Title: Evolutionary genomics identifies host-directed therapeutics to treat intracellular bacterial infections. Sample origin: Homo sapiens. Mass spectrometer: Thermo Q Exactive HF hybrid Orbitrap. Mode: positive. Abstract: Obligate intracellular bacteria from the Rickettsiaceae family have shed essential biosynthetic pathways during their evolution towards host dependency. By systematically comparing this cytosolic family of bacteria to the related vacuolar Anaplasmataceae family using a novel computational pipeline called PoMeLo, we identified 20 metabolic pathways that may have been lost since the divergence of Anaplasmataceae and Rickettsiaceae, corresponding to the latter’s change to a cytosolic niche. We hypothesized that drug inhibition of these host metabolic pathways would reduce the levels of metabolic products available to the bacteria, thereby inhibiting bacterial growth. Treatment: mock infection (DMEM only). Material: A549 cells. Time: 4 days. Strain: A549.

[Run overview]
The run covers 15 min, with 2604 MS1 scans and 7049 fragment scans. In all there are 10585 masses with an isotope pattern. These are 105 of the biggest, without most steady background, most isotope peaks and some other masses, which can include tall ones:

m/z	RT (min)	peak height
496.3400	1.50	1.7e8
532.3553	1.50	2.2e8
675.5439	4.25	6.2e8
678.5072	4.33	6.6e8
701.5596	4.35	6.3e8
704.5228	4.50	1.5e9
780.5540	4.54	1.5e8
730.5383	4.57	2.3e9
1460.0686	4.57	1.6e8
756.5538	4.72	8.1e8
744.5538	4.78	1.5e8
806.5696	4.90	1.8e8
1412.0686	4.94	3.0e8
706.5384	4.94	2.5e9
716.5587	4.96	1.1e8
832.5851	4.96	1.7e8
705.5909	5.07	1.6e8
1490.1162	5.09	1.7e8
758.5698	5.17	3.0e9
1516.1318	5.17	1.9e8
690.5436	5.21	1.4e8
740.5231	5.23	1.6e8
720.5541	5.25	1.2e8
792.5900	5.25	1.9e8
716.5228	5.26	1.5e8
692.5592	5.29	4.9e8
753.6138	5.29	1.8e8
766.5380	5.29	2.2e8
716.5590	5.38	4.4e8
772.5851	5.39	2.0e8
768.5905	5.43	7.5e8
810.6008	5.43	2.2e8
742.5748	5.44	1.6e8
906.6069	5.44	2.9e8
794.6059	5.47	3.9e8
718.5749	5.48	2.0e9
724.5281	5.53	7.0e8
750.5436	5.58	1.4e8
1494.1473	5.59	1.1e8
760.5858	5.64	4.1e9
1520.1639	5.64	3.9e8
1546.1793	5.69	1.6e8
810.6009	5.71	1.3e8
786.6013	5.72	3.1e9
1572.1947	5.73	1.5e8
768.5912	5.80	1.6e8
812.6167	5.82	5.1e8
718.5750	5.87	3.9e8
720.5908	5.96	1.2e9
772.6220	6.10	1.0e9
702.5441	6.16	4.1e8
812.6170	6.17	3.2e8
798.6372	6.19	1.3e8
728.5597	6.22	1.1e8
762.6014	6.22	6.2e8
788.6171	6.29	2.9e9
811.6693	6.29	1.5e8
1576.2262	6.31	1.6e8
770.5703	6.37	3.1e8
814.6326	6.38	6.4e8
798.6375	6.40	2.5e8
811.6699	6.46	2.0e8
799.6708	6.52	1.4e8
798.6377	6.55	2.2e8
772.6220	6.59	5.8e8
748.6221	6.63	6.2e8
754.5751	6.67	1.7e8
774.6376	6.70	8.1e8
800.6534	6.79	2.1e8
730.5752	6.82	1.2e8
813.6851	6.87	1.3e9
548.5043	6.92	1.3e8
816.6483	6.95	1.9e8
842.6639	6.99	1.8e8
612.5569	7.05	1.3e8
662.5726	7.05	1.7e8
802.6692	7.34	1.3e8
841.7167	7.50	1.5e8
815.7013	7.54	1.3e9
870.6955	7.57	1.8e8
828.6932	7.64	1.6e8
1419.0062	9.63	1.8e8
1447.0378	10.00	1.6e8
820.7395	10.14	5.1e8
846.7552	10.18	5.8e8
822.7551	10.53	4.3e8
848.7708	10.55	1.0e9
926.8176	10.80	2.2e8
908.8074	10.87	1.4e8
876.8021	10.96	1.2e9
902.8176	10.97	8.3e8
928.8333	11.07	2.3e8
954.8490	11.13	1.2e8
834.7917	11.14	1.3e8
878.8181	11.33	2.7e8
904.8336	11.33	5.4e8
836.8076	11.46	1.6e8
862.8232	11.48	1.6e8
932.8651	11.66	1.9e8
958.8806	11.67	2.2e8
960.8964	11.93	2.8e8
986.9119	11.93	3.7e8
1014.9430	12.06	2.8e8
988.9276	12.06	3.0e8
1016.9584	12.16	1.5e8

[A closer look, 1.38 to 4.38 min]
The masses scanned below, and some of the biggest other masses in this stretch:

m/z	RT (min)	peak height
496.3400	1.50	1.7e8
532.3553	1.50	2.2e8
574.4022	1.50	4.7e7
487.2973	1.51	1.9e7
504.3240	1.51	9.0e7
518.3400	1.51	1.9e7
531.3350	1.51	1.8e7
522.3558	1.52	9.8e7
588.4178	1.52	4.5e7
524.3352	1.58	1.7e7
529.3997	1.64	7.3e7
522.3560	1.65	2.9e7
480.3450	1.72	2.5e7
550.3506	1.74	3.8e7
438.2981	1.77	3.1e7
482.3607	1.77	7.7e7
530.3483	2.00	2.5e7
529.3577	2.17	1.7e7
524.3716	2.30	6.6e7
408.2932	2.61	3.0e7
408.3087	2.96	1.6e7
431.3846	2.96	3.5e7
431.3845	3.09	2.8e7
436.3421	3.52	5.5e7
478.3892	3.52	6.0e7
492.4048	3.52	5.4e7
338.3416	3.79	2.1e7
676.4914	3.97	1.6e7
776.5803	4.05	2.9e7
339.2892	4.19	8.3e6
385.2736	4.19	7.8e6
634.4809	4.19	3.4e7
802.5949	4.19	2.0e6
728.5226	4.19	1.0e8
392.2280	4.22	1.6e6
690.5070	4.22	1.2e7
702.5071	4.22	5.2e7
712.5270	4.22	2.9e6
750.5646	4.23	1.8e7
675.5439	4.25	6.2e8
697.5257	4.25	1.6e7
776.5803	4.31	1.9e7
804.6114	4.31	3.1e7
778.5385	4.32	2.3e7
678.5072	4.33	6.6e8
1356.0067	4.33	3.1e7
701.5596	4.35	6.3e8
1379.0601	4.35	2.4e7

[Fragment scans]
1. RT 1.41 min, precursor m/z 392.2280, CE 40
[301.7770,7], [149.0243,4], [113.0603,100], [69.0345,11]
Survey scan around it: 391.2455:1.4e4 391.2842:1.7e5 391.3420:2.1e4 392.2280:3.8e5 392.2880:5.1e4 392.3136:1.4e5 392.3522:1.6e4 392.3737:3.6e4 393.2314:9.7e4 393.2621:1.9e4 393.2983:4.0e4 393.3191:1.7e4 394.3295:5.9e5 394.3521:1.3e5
[M+NH4]+ of C18H30O8; a weak lead is C=C(C)C(=O)OCCOCCOCCOCCOCCOC(=O)C(=C)C or something close to it. (p = 0.52).
Peak formulas, by exact mass: 113.0603 C6H9O2+; 69.0345 C4H5O+
Chance of each structure for C18H30O8 [M+NH4]+: C=C(C)C(=O)OCCOCCOCCOCCOCCOC(=O)C(=C)C, p=0.37; other, p=0.63

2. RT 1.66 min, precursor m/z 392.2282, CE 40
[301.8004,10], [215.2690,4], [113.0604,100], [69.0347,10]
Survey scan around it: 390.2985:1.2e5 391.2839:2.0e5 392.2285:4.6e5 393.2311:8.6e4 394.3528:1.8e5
[M+NH4]+ of C18H30O8; a weak lead is C=C(C)C(=O)OCCOCCOCCOCCOCCOC(=O)C(=C)C or something close to it. (p = 0.52).
Peak formulas, by exact mass: 113.0604 C6H9O2+; 69.0347 C4H5O+
Chance of each structure for C18H30O8 [M+NH4]+: C=C(C)C(=O)OCCOCCOCCOCCOCCOC(=O)C(=C)C, p=0.37; other, p=0.63

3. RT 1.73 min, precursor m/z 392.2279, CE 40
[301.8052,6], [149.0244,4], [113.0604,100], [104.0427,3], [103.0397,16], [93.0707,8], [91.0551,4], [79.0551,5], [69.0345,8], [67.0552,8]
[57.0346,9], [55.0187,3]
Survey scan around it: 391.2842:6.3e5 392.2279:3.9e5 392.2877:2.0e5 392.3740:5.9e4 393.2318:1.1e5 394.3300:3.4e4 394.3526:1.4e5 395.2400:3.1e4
C18H34NO8+; most likely C18H30O8 as [M+NH4]+. No structure assigned. (p = 0.94).
Peak formulas, by exact mass: 113.0604 C6H9O2+; 103.0397 C4H7O3+; 93.0707 C7H9+; 79.0551 C6H7+; 69.0345 C4H5O+; 67.0552 C5H7+; 57.0346 C3H5O+
Chance of each structure for C18H30O8 [M+NH4]+: C=C(C)C(=O)OCCOCCOCCOCCOCCOC(=O)C(=C)C, p=0.49; other, p=0.51

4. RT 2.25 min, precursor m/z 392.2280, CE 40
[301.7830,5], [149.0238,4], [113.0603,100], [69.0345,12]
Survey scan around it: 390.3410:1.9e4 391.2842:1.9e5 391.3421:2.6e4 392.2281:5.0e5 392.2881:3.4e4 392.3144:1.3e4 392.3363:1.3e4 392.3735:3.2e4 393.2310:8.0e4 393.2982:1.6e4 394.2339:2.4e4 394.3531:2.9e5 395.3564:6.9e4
[M+NH4]+ of C18H30O8; a weak lead is C=C(C)C(=O)OCCOCCOCCOCCOCCOC(=O)C(=C)C or something close to it. (p = 0.52).
Peak formulas, by exact mass: 113.0603 C6H9O2+; 69.0345 C4H5O+
Chance of each structure for C18H30O8 [M+NH4]+: C=C(C)C(=O)OCCOCCOCCOCCOCCOC(=O)C(=C)C, p=0.37; other, p=0.63

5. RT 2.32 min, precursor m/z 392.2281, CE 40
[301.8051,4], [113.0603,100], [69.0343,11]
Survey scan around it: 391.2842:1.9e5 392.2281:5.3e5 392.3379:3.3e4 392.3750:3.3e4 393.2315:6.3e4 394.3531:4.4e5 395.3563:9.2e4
[M+NH4]+ of C18H30O8; a weak lead is C=C(C)C(=O)OCCOCCOCCOCCOCCOC(=O)C(=C)C or something close to it. (p = 0.52).
Peak formulas, by exact mass: 113.0603 C6H9O2+; 69.0343 C4H5O+
Chance of each structure for C18H30O8 [M+NH4]+: C=C(C)C(=O)OCCOCCOCCOCCOCCOC(=O)C(=C)C, p=0.37; other, p=0.63

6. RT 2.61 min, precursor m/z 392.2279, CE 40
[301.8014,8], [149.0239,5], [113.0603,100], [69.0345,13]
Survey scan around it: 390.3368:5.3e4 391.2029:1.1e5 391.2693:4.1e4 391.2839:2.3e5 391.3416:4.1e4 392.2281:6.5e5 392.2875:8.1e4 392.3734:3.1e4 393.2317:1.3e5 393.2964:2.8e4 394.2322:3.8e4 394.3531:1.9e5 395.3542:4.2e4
[M+NH4]+ of C18H30O8; a weak lead is C=C(C)C(=O)OCCOCCOCCOCCOCCOC(=O)C(=C)C or something close to it. (p = 0.52).
Peak formulas, by exact mass: 149.0239 C8H5O3+; 113.0603 C6H9O2+; 69.0345 C4H5O+
Chance of each structure for C18H30O8 [M+NH4]+: C=C(C)C(=O)OCCOCCOCCOCCOCCOC(=O)C(=C)C, p=0.37; other, p=0.63

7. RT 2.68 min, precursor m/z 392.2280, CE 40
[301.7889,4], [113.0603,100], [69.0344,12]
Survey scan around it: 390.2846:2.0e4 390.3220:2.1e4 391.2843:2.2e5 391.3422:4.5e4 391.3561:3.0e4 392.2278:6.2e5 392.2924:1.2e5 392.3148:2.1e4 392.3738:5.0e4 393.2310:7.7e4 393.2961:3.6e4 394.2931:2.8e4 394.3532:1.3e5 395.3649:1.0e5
[M+NH4]+ of C18H30O8; a weak lead is C=C(C)C(=O)OCCOCCOCCOCCOCCOC(=O)C(=C)C or something close to it. (p = 0.52).
Peak formulas, by exact mass: 113.0603 C6H9O2+; 69.0344 C4H5O+
Chance of each structure for C18H30O8 [M+NH4]+: C=C(C)C(=O)OCCOCCOCCOCCOCCOC(=O)C(=C)C, p=0.37; other, p=0.63

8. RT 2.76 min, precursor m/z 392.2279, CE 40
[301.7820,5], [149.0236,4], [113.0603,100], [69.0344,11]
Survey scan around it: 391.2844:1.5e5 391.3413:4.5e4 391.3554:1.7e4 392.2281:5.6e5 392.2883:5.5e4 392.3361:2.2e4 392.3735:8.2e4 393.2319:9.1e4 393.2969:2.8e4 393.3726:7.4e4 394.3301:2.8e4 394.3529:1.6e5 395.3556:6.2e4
[M+NH4]+ of C18H30O8; a weak lead is C=C(C)C(=O)OCCOCCOCCOCCOCCOC(=O)C(=C)C or something close to it. (p = 0.52).
Peak formulas, by exact mass: 113.0603 C6H9O2+; 69.0344 C4H5O+
Chance of each structure for C18H30O8 [M+NH4]+: C=C(C)C(=O)OCCOCCOCCOCCOCCOC(=O)C(=C)C, p=0.37; other, p=0.63

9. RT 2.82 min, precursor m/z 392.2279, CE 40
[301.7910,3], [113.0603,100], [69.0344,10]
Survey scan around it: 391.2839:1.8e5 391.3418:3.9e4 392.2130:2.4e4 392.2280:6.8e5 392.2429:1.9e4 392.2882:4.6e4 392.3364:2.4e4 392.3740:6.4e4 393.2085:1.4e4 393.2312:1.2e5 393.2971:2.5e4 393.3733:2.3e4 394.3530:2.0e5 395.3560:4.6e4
[M+NH4]+ of C18H30O8; a weak lead is C=C(C)C(=O)OCCOCCOCCOCCOCCOC(=O)C(=C)C or something close to it. (p = 0.52).
Peak formulas, by exact mass: 113.0603 C6H9O2+; 69.0344 C4H5O+
Chance of each structure for C18H30O8 [M+NH4]+: C=C(C)C(=O)OCCOCCOCCOCCOCCOC(=O)C(=C)C, p=0.37; other, p=0.63

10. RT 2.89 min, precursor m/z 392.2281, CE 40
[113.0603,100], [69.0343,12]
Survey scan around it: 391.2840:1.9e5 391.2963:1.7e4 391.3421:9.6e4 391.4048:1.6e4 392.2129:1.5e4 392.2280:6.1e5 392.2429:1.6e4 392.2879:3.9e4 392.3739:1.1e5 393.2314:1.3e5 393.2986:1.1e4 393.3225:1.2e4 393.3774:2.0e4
[M+NH4]+ of C18H30O8; a weak lead is C=C(C)C(=O)OCCOCCOCCOCCOCCOC(=O)C(=C)C or something close to it. (p = 0.52).
Peak formulas, by exact mass: 113.0603 C6H9O2+; 69.0343 C4H5O+
Chance of each structure for C18H30O8 [M+NH4]+: C=C(C)C(=O)OCCOCCOCCOCCOCCOC(=O)C(=C)C, p=0.37; other, p=0.63

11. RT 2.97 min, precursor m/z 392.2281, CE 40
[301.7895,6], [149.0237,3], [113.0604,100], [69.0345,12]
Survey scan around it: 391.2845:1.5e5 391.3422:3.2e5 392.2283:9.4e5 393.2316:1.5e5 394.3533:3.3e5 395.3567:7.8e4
Tentatively C=C(C)C(=O)OCCOCCOCCOCCOCCOC(=O)C(=C)C (C18H30O8, [M+NH4]+). (p = 0.68).
Peak formulas, by exact mass: 113.0604 C6H9O2+; 69.0345 C4H5O+
Chance of each structure for C18H30O8 [M+NH4]+: C=C(C)C(=O)OCCOCCOCCOCCOCCOC(=O)C(=C)C, p=0.68; other, p=0.32

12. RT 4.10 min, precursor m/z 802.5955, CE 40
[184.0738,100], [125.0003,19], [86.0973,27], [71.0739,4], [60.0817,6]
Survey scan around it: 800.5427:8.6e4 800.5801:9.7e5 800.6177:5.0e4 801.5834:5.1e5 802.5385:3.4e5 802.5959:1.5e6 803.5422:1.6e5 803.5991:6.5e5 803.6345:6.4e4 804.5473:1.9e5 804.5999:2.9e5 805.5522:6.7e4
[M+H]+ of PC 36:2;O, C44H84NO9P. (p = 0.93).
Peak formulas, by exact mass: 184.0738 C5H15NO4P+; 125.0003 C2H6O4P+; 86.0973 C5H12N+; 60.0817 C3H10N+

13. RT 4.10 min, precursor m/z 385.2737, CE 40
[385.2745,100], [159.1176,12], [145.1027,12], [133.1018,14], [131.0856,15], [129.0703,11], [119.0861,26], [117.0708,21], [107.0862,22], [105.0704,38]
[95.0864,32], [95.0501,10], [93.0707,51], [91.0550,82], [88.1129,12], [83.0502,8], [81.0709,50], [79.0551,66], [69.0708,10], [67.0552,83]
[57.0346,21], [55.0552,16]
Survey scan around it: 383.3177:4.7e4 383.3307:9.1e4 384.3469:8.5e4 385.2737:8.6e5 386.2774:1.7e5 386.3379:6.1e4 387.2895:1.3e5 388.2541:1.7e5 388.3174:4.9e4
The ion is C25H37O3+. May be an in-source fragment. (p = 0.99).
Peak formulas, by exact mass: 385.2745 C25H37O3+ (precursor); 159.1176 C12H15+; 145.1027 C11H13+; 133.1018 C10H13+; 131.0856 C10H11+; 129.0703 C10H9+; 119.0861 C9H11+; 117.0708 C9H9+; 107.0862 C8H11+; 105.0704 C8H9+; 95.0864 C7H11+; 95.0501 C6H7O+; 93.0707 C7H9+; 91.0550 C7H7+; 83.0502 C5H7O+; 81.0709 C6H9+; 79.0551 C6H7+; 69.0708 C5H9+; 67.0552 C5H7+; 57.0346 C3H5O+; 55.0552 C4H7+

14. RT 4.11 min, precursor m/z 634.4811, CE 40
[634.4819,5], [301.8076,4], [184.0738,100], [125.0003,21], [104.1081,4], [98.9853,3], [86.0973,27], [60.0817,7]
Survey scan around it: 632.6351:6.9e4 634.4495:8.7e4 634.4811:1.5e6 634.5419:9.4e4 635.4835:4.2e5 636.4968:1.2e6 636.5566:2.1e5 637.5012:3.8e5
C34H69NO7P+; most likely C34H68NO7P as [M+H]+. No structure assigned. (p = 0.96). Likely class: Glycerophospholipids.
Peak formulas, by exact mass: 634.4819 C34H69NO7P+ (precursor); 184.0738 C5H15NO4P+; 125.0003 C2H6O4P+; 86.0973 C5H12N+; 60.0817 C3H10N+

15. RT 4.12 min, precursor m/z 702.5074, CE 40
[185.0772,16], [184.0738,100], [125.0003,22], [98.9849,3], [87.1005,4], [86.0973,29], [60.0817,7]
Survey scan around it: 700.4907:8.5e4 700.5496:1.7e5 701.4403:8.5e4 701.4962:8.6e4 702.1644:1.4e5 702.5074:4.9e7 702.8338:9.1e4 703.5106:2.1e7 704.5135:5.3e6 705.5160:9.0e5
phosphatidylcholine; PC 30:2; C38H72NO8P; [M+H]+.
Peak formulas, by exact mass: 184.0738 C5H15NO4P+; 125.0003 C2H6O4P+; 86.0973 C5H12N+; 60.0817 C3H10N+

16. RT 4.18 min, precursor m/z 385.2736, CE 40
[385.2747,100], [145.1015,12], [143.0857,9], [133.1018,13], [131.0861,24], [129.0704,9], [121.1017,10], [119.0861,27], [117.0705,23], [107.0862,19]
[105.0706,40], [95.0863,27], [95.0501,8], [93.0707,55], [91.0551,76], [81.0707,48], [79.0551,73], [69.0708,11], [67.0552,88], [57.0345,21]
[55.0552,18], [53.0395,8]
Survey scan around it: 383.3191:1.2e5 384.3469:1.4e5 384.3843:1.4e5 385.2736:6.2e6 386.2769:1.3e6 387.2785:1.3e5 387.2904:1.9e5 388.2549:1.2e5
The ion is C25H37O3+. May be an in-source fragment. (p = 0.99).
Peak formulas, by exact mass: 385.2747 C25H37O3+ (precursor); 145.1015 C11H13+; 143.0857 C11H11+; 133.1018 C10H13+; 131.0861 C10H11+; 129.0704 C10H9+; 121.1017 C9H13+; 119.0861 C9H11+; 117.0705 C9H9+; 107.0862 C8H11+; 105.0706 C8H9+; 95.0863 C7H11+; 95.0501 C6H7O+; 93.0707 C7H9+; 91.0551 C7H7+; 81.0707 C6H9+; 79.0551 C6H7+; 69.0708 C5H9+; 67.0552 C5H7+; 57.0345 C3H5O+; 55.0552 C4H7+; 53.0395 C4H5+

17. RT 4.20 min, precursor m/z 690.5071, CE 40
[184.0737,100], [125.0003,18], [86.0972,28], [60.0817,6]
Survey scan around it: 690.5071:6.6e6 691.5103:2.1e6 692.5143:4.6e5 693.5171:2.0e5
phosphatidylcholine; PC 29:1; C37H72NO8P; [M+H]+.
Peak formulas, by exact mass: 184.0737 C5H15NO4P+; 125.0003 C2H6O4P+; 86.0972 C5H12N+; 60.0817 C3H10N+

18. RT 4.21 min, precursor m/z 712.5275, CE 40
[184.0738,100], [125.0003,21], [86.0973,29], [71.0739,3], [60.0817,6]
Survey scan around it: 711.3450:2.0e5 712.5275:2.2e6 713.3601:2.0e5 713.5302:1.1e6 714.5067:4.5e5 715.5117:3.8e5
[M+H]+ of PC O-32:4, C40H74NO7P (rule-based lipid annotation).
Peak formulas, by exact mass: 184.0738 C5H15NO4P+; 125.0003 C2H6O4P+; 86.0973 C5H12N+; 60.0817 C3H10N+

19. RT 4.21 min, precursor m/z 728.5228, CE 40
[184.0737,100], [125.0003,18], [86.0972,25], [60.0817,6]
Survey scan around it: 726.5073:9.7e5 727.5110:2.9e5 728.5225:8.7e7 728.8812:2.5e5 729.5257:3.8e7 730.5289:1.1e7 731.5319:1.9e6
phosphatidylcholine; PC 32:3; C40H74NO8P; [M+H]+.
Peak formulas, by exact mass: 184.0737 C5H15NO4P+; 125.0003 C2H6O4P+; 86.0972 C5H12N+; 60.0817 C3H10N+

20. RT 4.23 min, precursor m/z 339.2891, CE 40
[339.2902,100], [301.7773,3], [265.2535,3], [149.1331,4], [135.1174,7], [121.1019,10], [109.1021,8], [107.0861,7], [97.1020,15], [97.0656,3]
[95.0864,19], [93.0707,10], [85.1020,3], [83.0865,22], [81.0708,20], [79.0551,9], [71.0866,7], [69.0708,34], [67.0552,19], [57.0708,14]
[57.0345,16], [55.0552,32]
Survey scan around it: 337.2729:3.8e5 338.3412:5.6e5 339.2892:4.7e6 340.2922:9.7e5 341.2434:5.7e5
The ion is C21H39O3+. (p = 1.00). Likely class: Glycerolipids. May be an in-source fragment.
Peak formulas, by exact mass: 339.2902 C21H39O3+ (precursor); 265.2535 C18H33O+; 149.1331 C11H17+; 135.1174 C10H15+; 121.1019 C9H13+; 109.1021 C8H13+; 107.0861 C8H11+; 97.1020 C7H13+; 97.0656 C6H9O+; 95.0864 C7H11+; 93.0707 C7H9+; 85.1020 C6H13+; 83.0865 C6H11+; 81.0708 C6H9+; 79.0551 C6H7+; 71.0866 C5H11+; 69.0708 C5H9+; 67.0552 C5H7+; 57.0708 C4H9+; 57.0345 C3H5O+; 55.0552 C4H7+

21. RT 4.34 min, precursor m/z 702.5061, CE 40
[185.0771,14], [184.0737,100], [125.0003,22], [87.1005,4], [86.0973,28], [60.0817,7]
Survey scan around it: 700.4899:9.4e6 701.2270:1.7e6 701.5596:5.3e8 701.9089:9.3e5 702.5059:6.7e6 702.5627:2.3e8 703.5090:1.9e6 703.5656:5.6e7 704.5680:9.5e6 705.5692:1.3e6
C38H73NO8P+; most likely C38H72NO8P as [M+H]+. No structure assigned. (p = 0.97). Likely class: Glycerophospholipids.
Peak formulas, by exact mass: 184.0737 C5H15NO4P+; 125.0003 C2H6O4P+; 86.0973 C5H12N+; 60.0817 C3H10N+

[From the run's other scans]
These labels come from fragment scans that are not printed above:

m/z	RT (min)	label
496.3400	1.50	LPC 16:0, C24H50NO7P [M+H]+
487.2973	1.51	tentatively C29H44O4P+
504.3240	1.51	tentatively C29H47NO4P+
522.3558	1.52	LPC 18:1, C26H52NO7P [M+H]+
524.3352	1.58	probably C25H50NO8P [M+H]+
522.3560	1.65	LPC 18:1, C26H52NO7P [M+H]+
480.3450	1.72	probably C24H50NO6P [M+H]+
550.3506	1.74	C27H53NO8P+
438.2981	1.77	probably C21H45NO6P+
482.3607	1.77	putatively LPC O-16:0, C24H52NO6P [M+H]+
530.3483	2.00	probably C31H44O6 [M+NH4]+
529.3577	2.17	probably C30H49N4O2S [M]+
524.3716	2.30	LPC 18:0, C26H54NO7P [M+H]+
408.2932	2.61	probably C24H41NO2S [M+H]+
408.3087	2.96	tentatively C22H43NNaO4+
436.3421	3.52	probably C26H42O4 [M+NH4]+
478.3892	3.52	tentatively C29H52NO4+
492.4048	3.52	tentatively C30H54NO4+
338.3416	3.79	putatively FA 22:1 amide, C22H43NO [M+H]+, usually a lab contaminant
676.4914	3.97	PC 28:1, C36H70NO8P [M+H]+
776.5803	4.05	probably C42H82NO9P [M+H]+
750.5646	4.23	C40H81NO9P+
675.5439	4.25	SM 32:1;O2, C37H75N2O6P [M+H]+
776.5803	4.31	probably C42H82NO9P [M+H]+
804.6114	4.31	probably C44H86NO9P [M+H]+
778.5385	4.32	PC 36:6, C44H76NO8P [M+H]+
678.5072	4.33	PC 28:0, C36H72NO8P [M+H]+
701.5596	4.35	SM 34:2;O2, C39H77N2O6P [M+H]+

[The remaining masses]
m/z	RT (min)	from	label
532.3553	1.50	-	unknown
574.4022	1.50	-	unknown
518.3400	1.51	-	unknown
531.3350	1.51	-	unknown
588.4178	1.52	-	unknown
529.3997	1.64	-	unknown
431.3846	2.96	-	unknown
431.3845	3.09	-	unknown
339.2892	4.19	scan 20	C21H39O3+
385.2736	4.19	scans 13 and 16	C25H37O3+
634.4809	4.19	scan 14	probably C34H68NO7P [M+H]+
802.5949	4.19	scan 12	PC 36:2;O, C44H84NO9P [M+H]+
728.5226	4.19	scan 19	PC 32:3, C40H74NO8P [M+H]+
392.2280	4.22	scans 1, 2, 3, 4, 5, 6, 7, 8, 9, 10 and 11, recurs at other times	tentatively C=C(C)C(=O)OCCOCCOCCOCCOCCOC(=O)C(=C)C or an isomer, C18H30O8 [M+NH4]+, usually a lab contaminant (perhaps background, or a peak's tail)
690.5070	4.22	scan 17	PC 29:1, C37H72NO8P [M+H]+
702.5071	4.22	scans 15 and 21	PC 30:2, C38H72NO8P [M+H]+
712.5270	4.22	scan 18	PC O-32:4, C40H74NO7P [M+H]+
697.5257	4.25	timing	probably [M+Na]+ of the molecule that gives 675.5439 (SM 32:1;O2)
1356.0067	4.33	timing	probably [2M+H]+ of the molecule that gives 678.5072 (PC 28:0)
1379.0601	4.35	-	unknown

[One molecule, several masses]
- At 4.25 min, 2 masses probably come from one molecule, SM 32:1;O2 (C37H75N2O6P): 675.5439 [M+H]+ and 697.5257 [M+Na]+.
- At 4.33 min, 2 masses probably come from one molecule, PC 28:0 (C36H72NO8P): 678.5072 [M+H]+ and 1356.0067 [2M+H]+.